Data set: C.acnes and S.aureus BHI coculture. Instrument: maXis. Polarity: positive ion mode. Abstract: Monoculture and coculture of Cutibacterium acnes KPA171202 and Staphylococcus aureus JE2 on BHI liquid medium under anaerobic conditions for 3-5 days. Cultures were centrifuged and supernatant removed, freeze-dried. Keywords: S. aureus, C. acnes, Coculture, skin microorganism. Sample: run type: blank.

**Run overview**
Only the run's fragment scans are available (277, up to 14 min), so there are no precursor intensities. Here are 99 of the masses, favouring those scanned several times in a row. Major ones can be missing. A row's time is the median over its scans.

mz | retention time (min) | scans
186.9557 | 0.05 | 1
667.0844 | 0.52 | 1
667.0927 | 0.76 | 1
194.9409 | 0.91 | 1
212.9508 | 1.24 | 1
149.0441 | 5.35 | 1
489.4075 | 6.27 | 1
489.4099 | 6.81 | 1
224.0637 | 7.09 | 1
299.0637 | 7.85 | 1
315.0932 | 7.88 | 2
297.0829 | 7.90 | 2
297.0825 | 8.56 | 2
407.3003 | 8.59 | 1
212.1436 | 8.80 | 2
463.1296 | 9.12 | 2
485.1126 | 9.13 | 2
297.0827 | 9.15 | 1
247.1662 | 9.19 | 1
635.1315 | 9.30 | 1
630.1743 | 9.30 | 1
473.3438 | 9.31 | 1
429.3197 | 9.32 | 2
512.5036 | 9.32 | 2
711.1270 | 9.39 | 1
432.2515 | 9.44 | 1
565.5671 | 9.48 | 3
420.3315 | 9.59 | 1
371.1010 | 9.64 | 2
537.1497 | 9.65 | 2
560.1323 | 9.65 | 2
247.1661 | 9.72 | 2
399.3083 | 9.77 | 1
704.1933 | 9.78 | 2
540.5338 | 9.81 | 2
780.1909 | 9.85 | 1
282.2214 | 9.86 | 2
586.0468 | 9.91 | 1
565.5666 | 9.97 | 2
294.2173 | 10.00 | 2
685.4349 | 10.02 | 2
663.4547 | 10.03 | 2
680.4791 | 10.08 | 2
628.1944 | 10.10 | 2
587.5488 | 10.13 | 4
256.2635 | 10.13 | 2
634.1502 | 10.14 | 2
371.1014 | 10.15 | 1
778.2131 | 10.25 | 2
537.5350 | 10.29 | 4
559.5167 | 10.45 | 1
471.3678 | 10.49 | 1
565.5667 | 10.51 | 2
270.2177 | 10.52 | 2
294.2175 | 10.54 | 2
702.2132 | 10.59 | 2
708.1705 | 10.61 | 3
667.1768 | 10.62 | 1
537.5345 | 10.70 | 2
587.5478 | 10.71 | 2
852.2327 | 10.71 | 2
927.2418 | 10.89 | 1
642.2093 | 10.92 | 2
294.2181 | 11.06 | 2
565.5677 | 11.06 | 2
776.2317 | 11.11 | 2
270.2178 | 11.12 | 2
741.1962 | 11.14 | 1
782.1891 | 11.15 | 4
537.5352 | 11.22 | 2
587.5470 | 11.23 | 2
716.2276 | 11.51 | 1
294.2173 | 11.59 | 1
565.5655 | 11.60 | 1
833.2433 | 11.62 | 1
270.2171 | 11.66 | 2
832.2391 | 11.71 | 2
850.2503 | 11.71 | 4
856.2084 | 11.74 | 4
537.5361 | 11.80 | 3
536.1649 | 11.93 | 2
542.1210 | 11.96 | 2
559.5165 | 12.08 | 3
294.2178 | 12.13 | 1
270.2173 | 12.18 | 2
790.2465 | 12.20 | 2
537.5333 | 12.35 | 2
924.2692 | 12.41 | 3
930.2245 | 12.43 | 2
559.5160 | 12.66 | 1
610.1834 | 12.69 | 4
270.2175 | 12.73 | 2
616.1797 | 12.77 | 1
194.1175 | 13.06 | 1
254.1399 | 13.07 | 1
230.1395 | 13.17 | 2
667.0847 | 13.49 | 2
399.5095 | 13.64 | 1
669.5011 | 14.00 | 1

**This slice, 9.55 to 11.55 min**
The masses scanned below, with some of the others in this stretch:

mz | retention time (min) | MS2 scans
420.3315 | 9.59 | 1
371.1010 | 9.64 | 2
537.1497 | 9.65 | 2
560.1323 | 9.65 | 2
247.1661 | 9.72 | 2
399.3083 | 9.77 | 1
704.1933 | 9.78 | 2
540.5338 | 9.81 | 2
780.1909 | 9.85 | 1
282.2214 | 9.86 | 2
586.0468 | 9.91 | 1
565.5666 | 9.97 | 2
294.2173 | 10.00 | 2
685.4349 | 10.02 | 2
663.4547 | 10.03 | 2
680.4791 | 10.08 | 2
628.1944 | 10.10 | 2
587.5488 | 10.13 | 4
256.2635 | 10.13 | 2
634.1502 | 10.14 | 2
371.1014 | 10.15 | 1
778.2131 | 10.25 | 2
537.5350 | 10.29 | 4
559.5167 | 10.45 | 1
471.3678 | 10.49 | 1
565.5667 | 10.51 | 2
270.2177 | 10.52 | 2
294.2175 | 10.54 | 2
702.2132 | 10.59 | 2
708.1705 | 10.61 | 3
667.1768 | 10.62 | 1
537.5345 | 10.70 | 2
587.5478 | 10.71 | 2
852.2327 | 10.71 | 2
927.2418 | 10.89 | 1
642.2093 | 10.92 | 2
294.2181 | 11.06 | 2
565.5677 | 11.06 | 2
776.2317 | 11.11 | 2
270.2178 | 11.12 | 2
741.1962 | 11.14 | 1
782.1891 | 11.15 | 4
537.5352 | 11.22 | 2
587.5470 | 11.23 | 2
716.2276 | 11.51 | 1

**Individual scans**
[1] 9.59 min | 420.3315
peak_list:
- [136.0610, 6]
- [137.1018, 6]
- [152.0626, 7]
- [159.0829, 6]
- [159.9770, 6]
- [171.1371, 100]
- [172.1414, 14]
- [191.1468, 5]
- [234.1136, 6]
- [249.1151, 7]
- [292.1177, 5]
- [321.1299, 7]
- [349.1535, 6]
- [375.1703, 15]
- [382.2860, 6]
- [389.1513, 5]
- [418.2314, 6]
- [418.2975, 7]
Best ion formula, uncertain: C22H46NO6+. Estimated probability 0.63.
Structure candidates for C22H42O6 [M+NH4]+, most likely first:
- Triethylene glycol bis(2-ethylhexanoate), CCCCC(CC)C(=O)OCCOCCOCCOC(=O)C(CC)CCCC, p=10%
- other, p=90%
Annotated peaks:
- 171.1371 C10H19O2+

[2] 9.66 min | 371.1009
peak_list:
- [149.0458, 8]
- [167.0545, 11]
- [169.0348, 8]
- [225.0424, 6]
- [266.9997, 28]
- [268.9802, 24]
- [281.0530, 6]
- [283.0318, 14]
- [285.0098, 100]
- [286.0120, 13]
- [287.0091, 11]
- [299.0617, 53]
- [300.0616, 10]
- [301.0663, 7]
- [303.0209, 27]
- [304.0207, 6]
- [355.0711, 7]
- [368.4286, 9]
Likely siloxane background ion. Estimated probability 0.95.

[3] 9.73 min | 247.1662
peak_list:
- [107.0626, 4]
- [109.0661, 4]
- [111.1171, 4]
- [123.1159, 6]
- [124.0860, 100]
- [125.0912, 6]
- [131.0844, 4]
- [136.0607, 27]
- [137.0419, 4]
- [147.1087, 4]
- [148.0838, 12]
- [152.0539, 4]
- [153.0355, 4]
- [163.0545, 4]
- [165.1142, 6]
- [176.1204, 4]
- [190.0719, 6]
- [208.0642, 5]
Composition C12H19N6+; not identified further. A better scan would help confirm this. Estimated probability 0.93.
Annotated peaks:
- 124.0860 C6H10N3+
- 136.0607 C5H6N5+

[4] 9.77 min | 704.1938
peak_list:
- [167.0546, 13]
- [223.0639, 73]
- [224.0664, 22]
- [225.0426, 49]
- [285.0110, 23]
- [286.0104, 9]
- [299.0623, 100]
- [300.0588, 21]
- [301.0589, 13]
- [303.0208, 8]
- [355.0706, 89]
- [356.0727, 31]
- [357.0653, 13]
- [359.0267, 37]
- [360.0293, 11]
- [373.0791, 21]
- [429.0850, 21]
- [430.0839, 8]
Likely siloxane background ion. Estimated probability 0.95.

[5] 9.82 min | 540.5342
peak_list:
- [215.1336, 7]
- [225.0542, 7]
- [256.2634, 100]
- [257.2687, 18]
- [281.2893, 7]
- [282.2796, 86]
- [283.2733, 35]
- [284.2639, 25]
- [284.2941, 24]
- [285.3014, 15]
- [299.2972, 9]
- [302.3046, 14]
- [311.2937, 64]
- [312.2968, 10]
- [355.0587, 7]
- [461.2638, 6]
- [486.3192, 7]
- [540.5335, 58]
Best ion formula, uncertain: C34H70NO3+. A better scan would help confirm this. Estimated probability 0.80.
Annotated peaks:
- 256.2634 C16H34NO+
- 284.2941 C18H38NO+
- 302.3046 C18H40NO2+
- 311.2937 C20H39O2+
- 540.5335 precursor

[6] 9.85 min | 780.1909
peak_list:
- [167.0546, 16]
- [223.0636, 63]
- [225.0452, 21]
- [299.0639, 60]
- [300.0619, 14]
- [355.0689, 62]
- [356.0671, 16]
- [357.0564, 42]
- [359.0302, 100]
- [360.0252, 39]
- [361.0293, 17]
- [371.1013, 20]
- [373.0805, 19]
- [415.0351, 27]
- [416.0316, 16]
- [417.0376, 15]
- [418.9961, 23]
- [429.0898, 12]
Likely siloxane background ion. Estimated probability 0.95.

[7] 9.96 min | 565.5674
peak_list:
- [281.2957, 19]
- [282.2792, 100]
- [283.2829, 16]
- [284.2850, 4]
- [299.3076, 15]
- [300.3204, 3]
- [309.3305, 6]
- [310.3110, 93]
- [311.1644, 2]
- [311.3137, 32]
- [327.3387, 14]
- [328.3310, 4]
Composition C36H73N2O2+; not identified further. A better scan would help confirm this.

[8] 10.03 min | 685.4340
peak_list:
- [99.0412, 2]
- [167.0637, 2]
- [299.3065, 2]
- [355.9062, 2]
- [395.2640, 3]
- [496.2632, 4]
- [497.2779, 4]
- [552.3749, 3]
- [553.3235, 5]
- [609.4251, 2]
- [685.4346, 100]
Best ion formula, uncertain: C42H63NaO4P+. This ion alone may not settle the call.

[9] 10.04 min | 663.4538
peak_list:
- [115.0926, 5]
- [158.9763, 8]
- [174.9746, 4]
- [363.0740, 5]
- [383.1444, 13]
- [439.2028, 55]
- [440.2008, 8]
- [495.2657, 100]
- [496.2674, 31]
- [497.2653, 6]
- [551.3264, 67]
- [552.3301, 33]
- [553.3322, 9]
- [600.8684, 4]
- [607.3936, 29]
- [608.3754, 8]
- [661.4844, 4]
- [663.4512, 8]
Tris(2,4-di-tert-butylphenyl)phosphate, C42H63O4P, [M+H]+, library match (level 2). SMILES CC(C)(C)c1ccc(OP(=O)(Oc2ccc(C(C)(C)C)cc2C(C)(C)C)Oc2ccc(C(C)(C)C)cc2C(C)(C)C)c(C(C)(C)C)c1 Regioisomers cannot be ruled out by MS2.
Annotated peaks:
- 439.2028 C26H32O4P+
- 495.2657 C30H40O4P+
- 551.3264 C34H48O4P+
- 663.4512 precursor

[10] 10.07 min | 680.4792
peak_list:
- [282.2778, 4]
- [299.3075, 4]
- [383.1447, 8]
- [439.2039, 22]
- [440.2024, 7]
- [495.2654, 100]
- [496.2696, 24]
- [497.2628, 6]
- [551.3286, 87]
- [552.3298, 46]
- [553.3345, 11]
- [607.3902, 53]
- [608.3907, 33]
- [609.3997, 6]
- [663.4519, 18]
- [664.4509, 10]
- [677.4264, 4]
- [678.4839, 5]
Elutes with scan 9, and the two masses fit one molecule, C42H63O4P, as [M+H]+ there and [M+NH4]+ here. [M+NH4]+ of C42H63O4P, probably Tris(2,4-di-tert-butylphenyl)phosphate, CC(C)(C)c1ccc(OP(=O)(Oc2ccc(C(C)(C)C)cc2C(C)(C)C)Oc2ccc(C(C)(C)C)cc2C(C)(C)C)c(C(C)(C)C)c1.

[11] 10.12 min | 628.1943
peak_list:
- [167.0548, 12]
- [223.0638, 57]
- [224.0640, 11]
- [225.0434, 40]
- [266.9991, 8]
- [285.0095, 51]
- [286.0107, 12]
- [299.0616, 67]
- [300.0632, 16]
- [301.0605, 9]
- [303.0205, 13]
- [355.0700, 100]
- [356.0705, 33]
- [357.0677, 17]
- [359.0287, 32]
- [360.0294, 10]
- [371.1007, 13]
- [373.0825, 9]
Likely siloxane background ion. Estimated probability 0.95.

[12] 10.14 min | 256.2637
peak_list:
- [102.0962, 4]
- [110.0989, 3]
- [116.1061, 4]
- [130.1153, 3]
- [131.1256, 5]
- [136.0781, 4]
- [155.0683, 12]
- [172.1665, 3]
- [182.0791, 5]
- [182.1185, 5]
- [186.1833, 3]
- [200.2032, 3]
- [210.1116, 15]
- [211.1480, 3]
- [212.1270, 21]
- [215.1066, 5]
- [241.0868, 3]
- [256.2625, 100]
Best ion formula, uncertain: C16H34NO+. A better scan would help confirm this.

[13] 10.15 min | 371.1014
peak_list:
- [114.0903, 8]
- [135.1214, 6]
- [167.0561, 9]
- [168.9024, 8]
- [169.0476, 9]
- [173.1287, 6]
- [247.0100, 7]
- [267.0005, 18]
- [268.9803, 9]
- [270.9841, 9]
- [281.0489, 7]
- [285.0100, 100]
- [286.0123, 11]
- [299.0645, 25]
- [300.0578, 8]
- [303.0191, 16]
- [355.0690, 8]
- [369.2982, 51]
Likely siloxane background ion. A better scan would help confirm this. Estimated probability 0.93.

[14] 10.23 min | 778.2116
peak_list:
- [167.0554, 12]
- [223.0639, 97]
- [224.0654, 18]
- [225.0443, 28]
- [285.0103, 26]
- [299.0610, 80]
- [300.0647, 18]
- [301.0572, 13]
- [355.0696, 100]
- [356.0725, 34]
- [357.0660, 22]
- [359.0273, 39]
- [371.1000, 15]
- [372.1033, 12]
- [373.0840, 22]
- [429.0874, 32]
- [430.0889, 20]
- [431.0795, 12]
Likely siloxane background ion. Estimated probability 0.95.

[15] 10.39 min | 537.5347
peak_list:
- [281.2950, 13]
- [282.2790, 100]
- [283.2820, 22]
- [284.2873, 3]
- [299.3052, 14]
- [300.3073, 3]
[M+H]+ of C34H68N2O2; a weak lead is N-[2-(hexadecanoylamino)ethyl]hexadecanamide, CCCCCCCCCCCCCCCC(=O)NCCNC(=O)CCCCCCCCCCCCCCC or something close to it. Estimated probability 0.68. Class: Fatty Acyls.
Annotated peaks:
- 281.2950 C18H37N2+
- 282.2790 C18H36NO+
- 299.3052 C18H39N2O+

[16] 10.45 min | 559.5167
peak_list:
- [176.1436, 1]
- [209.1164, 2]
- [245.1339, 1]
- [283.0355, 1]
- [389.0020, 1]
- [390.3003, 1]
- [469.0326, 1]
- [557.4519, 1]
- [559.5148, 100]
Composition C34H68N2NaO2+; not identified further. This ion alone may not settle the call.

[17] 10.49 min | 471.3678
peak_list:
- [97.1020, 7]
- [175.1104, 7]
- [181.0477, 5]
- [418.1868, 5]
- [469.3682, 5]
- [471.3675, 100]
Best ion formula, uncertain: C27H51O6+.

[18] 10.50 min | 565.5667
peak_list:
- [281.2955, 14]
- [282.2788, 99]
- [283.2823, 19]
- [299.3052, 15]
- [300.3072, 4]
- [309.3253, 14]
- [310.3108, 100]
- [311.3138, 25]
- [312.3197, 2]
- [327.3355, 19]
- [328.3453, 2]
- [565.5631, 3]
Composition C36H73N2O2+; not identified further. A better scan would help confirm this.

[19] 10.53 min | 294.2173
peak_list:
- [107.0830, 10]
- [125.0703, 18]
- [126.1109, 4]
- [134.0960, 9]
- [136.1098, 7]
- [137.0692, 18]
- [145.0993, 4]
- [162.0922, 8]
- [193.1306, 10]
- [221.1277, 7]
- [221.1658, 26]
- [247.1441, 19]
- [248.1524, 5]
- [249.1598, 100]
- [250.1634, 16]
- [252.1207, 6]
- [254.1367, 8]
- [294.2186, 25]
Best ion formula, uncertain: C16H28N3O2+. A better scan would help confirm this.

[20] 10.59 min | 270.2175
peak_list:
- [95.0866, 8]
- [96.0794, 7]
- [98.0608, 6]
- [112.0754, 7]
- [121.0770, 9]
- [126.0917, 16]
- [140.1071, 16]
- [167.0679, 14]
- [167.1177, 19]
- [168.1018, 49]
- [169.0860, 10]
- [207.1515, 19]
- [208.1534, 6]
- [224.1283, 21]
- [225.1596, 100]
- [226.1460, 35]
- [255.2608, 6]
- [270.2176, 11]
Likely formula C14H27N3O2 ([M+H]+, ion C14H28N3O2+). A better scan would help confirm this. Estimated probability 0.80.
Annotated peaks:
- 96.0794 C6H10N+
- 112.0754 C6H10NO+
- 126.0917 C7H12NO+
- 140.1071 C8H14NO+
- 167.1177 C9H15N2O+
- 168.1018 C9H14NO2+
- 225.1596 C12H21N2O2+ (C2H7N lost)
- 270.2176 precursor

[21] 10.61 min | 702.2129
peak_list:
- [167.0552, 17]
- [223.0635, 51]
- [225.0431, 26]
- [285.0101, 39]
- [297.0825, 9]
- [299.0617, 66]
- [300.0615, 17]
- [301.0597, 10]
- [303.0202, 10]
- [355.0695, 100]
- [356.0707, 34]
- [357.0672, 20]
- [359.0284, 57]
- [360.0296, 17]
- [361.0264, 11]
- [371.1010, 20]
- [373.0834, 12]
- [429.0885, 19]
Likely siloxane background ion. Estimated probability 0.95.

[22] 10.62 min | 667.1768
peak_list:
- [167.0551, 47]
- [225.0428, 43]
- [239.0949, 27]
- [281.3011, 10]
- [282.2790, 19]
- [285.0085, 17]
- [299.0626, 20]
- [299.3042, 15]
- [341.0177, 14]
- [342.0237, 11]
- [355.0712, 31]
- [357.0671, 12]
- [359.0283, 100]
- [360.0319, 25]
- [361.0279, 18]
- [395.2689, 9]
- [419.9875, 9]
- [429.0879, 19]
Likely siloxane background ion. Estimated probability 0.95.

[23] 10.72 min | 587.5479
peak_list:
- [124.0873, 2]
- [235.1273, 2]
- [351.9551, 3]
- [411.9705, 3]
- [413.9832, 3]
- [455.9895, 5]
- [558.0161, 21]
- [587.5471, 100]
Composition C36H72N2NaO2+; not identified further. This ion alone may not settle the call.

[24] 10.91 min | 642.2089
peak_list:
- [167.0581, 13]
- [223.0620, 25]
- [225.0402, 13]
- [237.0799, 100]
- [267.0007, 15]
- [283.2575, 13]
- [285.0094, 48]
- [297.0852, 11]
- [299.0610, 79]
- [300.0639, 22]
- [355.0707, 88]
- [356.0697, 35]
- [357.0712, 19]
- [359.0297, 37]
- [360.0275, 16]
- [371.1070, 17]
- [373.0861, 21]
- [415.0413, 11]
Likely siloxane background ion. Estimated probability 0.95.

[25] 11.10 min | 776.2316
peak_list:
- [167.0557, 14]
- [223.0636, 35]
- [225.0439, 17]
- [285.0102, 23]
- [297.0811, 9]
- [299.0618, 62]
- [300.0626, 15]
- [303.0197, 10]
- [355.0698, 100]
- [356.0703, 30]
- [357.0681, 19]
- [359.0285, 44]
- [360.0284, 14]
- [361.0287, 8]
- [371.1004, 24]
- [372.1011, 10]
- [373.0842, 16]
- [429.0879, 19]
Likely siloxane background ion. Estimated probability 0.95.

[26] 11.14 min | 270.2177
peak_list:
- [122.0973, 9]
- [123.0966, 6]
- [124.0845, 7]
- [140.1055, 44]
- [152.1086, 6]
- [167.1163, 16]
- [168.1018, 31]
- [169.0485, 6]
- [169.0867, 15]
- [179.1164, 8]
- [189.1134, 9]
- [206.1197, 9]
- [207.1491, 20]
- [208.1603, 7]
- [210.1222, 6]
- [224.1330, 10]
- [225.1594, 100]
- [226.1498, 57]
Likely formula C14H27N3O2 ([M+H]+, ion C14H28N3O2+). A better scan would help confirm this. Estimated probability 0.72.
Annotated peaks:
- 140.1055 C8H14NO+
- 167.1163 C9H15N2O+
- 168.1018 C9H14NO2+
- 207.1491 C12H19N2O+
- 225.1594 C12H21N2O2+ (C2H7N lost)

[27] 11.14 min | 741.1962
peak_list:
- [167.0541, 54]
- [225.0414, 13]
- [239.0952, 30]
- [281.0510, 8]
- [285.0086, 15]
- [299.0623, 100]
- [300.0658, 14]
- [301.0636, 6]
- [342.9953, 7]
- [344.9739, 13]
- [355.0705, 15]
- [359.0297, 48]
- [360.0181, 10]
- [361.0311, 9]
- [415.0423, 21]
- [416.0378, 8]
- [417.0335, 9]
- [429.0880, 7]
Likely siloxane background ion. Estimated probability 0.95.

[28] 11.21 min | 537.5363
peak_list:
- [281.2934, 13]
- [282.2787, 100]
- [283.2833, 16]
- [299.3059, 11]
[M+H]+ of C34H68N2O2; a weak lead is N-[2-(hexadecanoylamino)ethyl]hexadecanamide, CCCCCCCCCCCCCCCC(=O)NCCNC(=O)CCCCCCCCCCCCCCC or something close to it. Estimated probability 0.68. Class: Fatty Acyls.
Annotated peaks:
- 281.2934 C18H37N2+
- 282.2787 C18H36NO+

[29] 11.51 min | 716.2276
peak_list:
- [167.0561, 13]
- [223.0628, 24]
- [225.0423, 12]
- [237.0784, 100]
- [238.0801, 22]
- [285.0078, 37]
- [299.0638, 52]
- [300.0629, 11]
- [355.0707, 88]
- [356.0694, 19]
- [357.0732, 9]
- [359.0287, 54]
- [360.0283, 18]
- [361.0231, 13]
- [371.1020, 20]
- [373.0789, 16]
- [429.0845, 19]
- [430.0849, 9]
Likely siloxane background ion. Estimated probability 0.95.

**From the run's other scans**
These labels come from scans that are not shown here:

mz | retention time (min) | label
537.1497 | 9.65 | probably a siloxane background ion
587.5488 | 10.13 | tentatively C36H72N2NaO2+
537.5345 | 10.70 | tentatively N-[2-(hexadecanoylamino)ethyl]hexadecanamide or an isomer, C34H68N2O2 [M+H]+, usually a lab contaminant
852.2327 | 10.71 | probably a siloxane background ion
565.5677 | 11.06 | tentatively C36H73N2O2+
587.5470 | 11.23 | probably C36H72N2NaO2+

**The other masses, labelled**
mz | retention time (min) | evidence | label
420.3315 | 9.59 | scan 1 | tentatively C22H46NO6+
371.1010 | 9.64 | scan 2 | probably a siloxane background ion
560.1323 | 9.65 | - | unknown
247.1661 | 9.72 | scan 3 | probably C12H19N6+
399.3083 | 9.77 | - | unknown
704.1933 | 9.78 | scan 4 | probably a siloxane background ion
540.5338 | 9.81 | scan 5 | tentatively C34H70NO3+
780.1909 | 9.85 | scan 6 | probably a siloxane background ion
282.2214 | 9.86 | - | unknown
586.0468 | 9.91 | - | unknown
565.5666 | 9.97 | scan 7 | probably C36H73N2O2+
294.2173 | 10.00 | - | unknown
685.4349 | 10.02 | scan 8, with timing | probably [M+Na]+ of the molecule that gives 663.4547 (putatively Tris(2,4-di-tert-butylphenyl)phosphate), usually a lab contaminant
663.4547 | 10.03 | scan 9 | putatively Tris(2,4-di-tert-butylphenyl)phosphate, C42H63O4P [M+H]+, usually a lab contaminant
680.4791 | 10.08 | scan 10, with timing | probably [M+NH4]+ of the molecule that gives 663.4547 (putatively Tris(2,4-di-tert-butylphenyl)phosphate), usually a lab contaminant
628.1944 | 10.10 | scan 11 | probably a siloxane background ion
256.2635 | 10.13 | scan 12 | tentatively C16H34NO+
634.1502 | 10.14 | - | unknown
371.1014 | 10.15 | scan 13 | probably a siloxane background ion
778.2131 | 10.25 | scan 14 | probably a siloxane background ion
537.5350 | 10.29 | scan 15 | tentatively N-[2-(hexadecanoylamino)ethyl]hexadecanamide or an isomer, C34H68N2O2 [M+H]+, usually a lab contaminant
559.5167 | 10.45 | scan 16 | probably C34H68N2NaO2+
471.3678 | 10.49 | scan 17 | tentatively C27H51O6+
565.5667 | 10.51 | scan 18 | probably C36H73N2O2+
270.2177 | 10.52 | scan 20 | probably C14H27N3O2 [M+H]+
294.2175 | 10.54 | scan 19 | tentatively C16H28N3O2+
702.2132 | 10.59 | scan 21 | probably a siloxane background ion
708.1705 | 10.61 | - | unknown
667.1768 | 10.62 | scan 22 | probably a siloxane background ion
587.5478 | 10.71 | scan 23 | probably C36H72N2NaO2+
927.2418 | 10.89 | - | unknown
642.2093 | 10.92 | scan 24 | probably a siloxane background ion
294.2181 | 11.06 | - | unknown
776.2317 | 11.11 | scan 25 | probably a siloxane background ion
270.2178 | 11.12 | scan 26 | probably C14H27N3O2 [M+H]+
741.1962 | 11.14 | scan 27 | probably a siloxane background ion
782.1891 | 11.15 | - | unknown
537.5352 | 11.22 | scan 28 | tentatively N-[2-(hexadecanoylamino)ethyl]hexadecanamide or an isomer, C34H68N2O2 [M+H]+, usually a lab contaminant
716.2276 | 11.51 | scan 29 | probably a siloxane background ion

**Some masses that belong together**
- At 10.03 min, 3 masses probably come from one molecule, putatively Tris(2,4-di-tert-butylphenyl)phosphate (C42H63O4P), usually a lab contaminant: 663.4547 [M+H]+, 685.4349 [M+Na]+ and 680.4791 [M+NH4]+.